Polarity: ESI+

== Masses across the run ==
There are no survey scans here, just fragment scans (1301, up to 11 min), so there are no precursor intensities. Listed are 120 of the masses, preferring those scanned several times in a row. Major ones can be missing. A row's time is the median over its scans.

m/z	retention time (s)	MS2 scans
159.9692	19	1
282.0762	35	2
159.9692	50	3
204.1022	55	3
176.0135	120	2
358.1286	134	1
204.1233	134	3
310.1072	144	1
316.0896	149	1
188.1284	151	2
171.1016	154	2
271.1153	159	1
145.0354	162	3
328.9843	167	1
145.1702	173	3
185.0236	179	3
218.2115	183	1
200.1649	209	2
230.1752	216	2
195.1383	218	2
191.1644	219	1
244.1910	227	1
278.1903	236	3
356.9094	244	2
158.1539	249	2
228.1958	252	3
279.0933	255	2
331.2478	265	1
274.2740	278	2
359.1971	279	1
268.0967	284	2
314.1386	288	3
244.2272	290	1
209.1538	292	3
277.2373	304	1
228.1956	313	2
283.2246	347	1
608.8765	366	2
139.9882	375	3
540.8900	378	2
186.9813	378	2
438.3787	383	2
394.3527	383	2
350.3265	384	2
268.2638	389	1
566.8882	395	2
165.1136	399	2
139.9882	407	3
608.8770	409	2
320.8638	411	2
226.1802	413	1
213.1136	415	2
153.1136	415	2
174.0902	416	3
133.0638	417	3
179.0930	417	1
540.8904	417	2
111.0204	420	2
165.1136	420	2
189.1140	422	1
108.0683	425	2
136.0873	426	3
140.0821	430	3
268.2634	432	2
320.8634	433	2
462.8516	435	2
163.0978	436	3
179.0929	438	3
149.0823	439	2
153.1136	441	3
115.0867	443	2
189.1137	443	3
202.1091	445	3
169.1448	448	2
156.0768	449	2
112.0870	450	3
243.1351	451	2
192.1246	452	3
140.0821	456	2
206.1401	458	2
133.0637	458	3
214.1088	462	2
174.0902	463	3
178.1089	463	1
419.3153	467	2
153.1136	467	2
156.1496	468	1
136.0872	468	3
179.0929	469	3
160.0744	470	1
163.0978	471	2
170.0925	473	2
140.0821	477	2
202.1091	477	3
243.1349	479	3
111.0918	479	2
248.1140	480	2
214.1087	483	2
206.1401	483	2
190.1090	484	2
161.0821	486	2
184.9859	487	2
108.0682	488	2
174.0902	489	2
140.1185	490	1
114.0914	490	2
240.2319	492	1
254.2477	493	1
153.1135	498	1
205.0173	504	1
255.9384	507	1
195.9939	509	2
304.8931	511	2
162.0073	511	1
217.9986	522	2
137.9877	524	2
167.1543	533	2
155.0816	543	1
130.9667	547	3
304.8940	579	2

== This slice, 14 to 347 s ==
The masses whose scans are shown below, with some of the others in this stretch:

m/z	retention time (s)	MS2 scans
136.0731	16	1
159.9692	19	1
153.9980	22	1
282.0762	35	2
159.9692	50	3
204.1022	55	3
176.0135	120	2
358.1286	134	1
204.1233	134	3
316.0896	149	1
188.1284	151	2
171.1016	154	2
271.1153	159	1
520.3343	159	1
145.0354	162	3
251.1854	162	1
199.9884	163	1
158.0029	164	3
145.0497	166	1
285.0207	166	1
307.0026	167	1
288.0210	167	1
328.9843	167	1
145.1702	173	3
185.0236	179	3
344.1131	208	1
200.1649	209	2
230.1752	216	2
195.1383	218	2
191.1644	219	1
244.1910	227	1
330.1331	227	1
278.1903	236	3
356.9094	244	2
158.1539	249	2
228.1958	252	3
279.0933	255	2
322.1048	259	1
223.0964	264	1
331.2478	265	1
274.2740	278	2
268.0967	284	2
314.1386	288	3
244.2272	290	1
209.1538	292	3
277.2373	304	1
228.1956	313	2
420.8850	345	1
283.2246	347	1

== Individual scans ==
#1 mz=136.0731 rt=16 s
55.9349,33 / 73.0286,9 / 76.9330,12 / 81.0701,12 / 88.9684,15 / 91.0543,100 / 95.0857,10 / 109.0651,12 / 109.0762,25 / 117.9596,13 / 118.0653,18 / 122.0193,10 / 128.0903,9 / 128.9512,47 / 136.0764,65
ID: Tentative composition C6H11NNaO+. This ion alone may not settle the call.

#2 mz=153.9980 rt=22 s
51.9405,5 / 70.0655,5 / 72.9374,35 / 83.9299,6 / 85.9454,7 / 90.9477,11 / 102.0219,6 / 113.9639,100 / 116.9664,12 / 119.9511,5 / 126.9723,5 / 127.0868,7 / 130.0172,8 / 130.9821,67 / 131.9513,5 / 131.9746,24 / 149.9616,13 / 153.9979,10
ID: Reads as inorganic or metal-containing ion.

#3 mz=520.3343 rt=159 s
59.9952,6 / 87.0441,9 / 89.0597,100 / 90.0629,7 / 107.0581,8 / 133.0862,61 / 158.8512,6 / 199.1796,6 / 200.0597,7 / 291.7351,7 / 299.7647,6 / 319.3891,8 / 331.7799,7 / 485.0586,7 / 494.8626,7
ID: [M+NH4]+ of C22H46O12, probably undecaethylene glycol, OCCOCCOCCOCCOCCOCCOCCOCCOCCOCCOCCO. Class: Organooxygen compounds. This scan alone may not settle the call.
Possible structures for C22H46O12 [M+NH4]+ (probability):
- 0.87 undecaethylene glycol, OCCOCCOCCOCCOCCOCCOCCOCCOCCOCCOCCO
- 0.13 not listed
Annotated peaks:
- m/z 87.0441 C4H7O2+
- m/z 89.0597 C4H9O2+ from *CCOCCO
- m/z 133.0862 C6H13O3+ from *CCOCCOCCO

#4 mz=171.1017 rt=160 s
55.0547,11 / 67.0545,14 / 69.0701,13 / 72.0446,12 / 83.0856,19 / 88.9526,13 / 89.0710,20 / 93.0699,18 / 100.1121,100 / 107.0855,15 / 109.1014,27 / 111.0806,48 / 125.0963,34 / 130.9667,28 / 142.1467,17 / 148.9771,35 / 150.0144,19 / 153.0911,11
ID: C9H15O3+; most likely C9H14O3 as [M+H]+. No structure assigned. Much of the strong signal is not assigned to this ion.

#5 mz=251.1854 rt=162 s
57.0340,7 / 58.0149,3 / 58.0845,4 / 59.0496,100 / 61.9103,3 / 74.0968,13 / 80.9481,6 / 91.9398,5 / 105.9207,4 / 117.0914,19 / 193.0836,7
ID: [M+H]+ of C12H26O5; best candidate, uncertain: Tetrapropylene glycol, CC(O)COC(C)COC(C)COC(C)CO. Class: Organooxygen compounds.
Possible structures for C12H26O5 [M+H]+ (probability):
- 0.54 Tetrapropylene glycol, CC(O)COC(C)COC(C)COC(C)CO
- 0.04 3-[3-[3-(3-hydroxypropoxy)propoxy]propoxy]propan-1-ol, OCCCOCCCOCCCOCCCO
- 0.04 CC(O)COC(C)COCC(C)OCC(C)O
- 0.38 not listed
Annotated peaks:
- m/z 57.0340 C3H5O+
- m/z 59.0496 C3H7O+ (C9H20O4 lost)
- m/z 117.0914 C6H13O2+ (C6H14O3 lost)

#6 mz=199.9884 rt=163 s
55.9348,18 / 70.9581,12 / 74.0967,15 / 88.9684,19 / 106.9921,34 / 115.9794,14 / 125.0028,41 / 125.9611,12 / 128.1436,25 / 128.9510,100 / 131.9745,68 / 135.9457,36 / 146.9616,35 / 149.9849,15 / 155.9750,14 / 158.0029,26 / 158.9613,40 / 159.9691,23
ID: Reads as inorganic or metal-containing ion.

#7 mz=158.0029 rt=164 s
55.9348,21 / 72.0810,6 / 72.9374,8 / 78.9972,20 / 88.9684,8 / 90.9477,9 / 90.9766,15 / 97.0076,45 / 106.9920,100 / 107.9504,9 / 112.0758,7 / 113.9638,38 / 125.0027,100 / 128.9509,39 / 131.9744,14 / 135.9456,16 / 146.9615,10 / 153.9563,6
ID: Reads as iron adduct ion (FeC5H10O2+). This scan alone may not settle the call.

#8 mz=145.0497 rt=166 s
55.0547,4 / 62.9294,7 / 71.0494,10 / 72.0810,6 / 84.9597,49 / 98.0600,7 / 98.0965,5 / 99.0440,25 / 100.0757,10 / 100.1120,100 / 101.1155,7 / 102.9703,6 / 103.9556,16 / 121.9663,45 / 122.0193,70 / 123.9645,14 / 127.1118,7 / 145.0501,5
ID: Composition C6H9O4+; not identified further. Much of the strong signal is not assigned to this ion.

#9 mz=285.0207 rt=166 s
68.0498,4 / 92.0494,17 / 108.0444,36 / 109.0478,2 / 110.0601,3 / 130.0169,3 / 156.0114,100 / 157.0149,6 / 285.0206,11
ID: Neutral formula C10H9ClN4O2S ([M+H]+); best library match Sulfachloropyridazine, SMILES O=S(=O)(Nc1ccc(Cl)nn1)c1ccc(N)cc1. The isomer Sulfaclozine (Nc1ccc(S(=O)(=O)Nc2cncc(Cl)n2)cc1) fits about as well. Class: Benzenoids / Benzene and substituted derivatives.
Annotated peaks:
- m/z 68.0498 C4H6N+
- m/z 92.0494 C6H6N+ (C4H4ClN3O2S lost)
- m/z 108.0444 C6H6NO+ (C4H4ClN3OS lost)
- m/z 110.0601 C6H8NO+ (C4H2ClN3OS lost)
- m/z 130.0169 C4H5ClN3+ (C6H5NO2S lost)
- m/z 156.0114 C6H6NO2S+ (C4H4ClN3 lost)
- m/z 285.0206 C10H10ClN4O2S+ precursor

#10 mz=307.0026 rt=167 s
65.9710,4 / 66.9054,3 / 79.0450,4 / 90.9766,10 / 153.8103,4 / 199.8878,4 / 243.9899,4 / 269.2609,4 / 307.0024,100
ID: Elutes with scan 9, and together they fit one molecule, C10H9ClN4O2S, as [M+H]+ there and [M+Na]+ here. That would make the ion C10H9ClN4NaO2S+.

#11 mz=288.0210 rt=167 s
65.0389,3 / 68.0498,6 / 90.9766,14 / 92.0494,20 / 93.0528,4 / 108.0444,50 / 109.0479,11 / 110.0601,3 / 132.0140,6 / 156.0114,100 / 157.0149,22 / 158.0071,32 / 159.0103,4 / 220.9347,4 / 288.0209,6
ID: [M+H]+ of C10H10ClN3O3S; best candidate, uncertain: Cc1onc(NS(=O)(=O)c2ccc(N)cc2)c1Cl.
Possible structures for C10H10ClN3O3S [M+H]+ (probability):
- 0.67 Cc1onc(NS(=O)(=O)c2ccc(N)cc2)c1Cl
- 0.33 not listed
Annotated peaks:
- m/z 68.0498 C4H6N+
- m/z 92.0494 C6H6N+ (C4H5ClN2O3S lost)
- m/z 108.0444 C6H6NO+ (C4H5ClN2O2S lost)
- m/z 156.0114 C6H6NO2S+ (C4H5ClN2O lost)
- m/z 288.0209 C10H11ClN3O3S+ precursor

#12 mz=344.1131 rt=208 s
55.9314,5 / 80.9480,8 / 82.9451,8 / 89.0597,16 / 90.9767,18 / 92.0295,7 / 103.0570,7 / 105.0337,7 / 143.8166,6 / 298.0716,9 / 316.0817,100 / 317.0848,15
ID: Mass differences fit C2H4 to 316.0817. Ranked ion formulas (unconfirmed): C18H18NO6+ 0.68. The first would be C18H17NO6 as [M+H]+. Under C18H18NO6+: assigned product ions: 316.0817 C16H14NO6+, 298.0716 C16H12NO5+, 105.0337 C7H5O+, 89.0597 C4H9O2+.

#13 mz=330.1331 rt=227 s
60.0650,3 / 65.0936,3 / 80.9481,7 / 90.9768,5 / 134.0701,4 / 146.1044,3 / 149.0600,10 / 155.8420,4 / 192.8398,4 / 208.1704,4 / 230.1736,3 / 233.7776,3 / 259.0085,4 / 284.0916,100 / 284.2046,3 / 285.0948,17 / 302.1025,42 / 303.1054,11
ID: Tentative composition C18H20NO5+. This scan alone may not settle the call.
Annotated peaks:
- m/z 149.0600 C9H9O2+ (C9H11NO3 lost)
- m/z 284.0916 C16H14NO4+ (C2H6O lost)
- m/z 302.1025 C16H16NO5+ (C2H4 lost)

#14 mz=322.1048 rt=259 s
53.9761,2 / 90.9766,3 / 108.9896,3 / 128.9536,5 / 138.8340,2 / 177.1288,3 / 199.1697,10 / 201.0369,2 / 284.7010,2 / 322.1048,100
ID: Composition C17H17NNaO4+; not identified further. This ion alone may not settle the call.

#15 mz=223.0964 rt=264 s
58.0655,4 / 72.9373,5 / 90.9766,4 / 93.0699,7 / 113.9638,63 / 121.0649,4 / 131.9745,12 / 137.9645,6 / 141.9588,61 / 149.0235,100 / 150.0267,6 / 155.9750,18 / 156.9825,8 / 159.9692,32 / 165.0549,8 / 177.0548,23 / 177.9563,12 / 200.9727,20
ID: [M+H]+ of C12H14O4: Diethyl phthalate, CCOC(=O)c1ccccc1C(=O)OCC. Much of the strong signal is not assigned to this ion.

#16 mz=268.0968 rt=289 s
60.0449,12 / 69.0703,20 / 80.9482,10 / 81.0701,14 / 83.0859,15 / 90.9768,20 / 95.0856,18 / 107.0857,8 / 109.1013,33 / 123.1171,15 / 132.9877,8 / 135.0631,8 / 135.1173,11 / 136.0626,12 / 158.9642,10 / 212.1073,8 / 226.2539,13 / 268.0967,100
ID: Composition C16H14NO3+; not identified further. This scan alone may not settle the call.

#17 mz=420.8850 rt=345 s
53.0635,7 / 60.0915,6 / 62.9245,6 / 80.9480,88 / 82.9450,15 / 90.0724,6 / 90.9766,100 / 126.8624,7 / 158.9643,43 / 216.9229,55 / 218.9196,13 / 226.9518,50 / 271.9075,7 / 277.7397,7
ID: Reads as inorganic or metal-containing ion.

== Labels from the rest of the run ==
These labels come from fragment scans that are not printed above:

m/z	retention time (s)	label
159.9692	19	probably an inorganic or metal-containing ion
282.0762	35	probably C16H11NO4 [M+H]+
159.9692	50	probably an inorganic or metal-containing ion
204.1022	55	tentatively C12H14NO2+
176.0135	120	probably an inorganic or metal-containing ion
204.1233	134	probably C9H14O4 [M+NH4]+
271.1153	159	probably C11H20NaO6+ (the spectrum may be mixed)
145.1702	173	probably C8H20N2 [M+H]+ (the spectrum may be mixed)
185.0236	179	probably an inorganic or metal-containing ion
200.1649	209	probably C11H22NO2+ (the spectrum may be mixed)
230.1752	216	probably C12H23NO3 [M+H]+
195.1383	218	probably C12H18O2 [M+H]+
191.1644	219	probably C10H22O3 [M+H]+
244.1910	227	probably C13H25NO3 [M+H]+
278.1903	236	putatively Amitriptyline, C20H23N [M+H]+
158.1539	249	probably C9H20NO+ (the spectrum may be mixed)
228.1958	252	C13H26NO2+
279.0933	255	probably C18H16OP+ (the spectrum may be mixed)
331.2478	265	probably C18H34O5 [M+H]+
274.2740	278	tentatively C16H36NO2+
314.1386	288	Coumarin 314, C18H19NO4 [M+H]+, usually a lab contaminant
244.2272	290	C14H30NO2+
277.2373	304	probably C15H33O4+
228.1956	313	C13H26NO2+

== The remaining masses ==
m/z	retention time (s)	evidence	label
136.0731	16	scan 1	tentatively C6H11NNaO+
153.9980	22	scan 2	probably an inorganic or metal-containing ion
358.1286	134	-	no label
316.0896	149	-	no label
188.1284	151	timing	probably [M+NH4]+ of the molecule that gives 171.1016 (C9H14O3)
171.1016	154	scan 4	probably C9H14O3 [M+H]+ (the spectrum may be mixed)
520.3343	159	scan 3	likely undecaethylene glycol, C22H46O12 [M+NH4]+, usually a lab contaminant
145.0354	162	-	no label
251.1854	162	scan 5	tentatively Tetrapropylene glycol, C12H26O5 [M+H]+, usually a lab contaminant
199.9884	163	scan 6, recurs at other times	probably an inorganic or metal-containing ion (perhaps background, or a peak's tail)
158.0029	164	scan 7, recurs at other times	probably an iron adduct ion (perhaps background, or a peak's tail)
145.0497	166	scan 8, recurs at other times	probably C6H9O4+ (the spectrum may be mixed) (perhaps background, or a peak's tail)
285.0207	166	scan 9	putatively Sulfachloropyridazine or an isomer, C10H9ClN4O2S [M+H]+, often an added standard
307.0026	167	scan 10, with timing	probably [M+Na]+ of the molecule that gives 285.0207 (putatively Sulfachloropyridazine or an isomer), often an added standard
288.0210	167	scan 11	tentatively Cc1onc(NS(=O)(=O)c2ccc(N)cc2)c1Cl, C10H10ClN3O3S [M+H]+, often an added standard
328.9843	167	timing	probably [M+2Na-H]+ of the molecule that gives 285.0207 (putatively Sulfachloropyridazine or an isomer), often an added standard
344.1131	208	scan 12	no label
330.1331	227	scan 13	tentatively C18H20NO5+
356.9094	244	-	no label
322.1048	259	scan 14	probably C17H17NNaO4+
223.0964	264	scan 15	likely Diethyl phthalate, C12H14O4 [M+H]+ (the spectrum may be mixed), usually a lab contaminant
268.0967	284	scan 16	probably C16H14NO3+
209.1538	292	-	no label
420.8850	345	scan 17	probably an inorganic or metal-containing ion
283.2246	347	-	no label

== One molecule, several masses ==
- At 154 s, 2 masses probably come from one molecule, C9H14O3: 171.1016 [M+H]+ and 188.1284 [M+NH4]+.
- At 166 s, 3 masses probably come from one molecule, putatively Sulfachloropyridazine or an isomer (C10H9ClN4O2S), often an added standard: 285.0207 [M+H]+, 307.0026 [M+Na]+ and 328.9843 [M+2Na-H]+.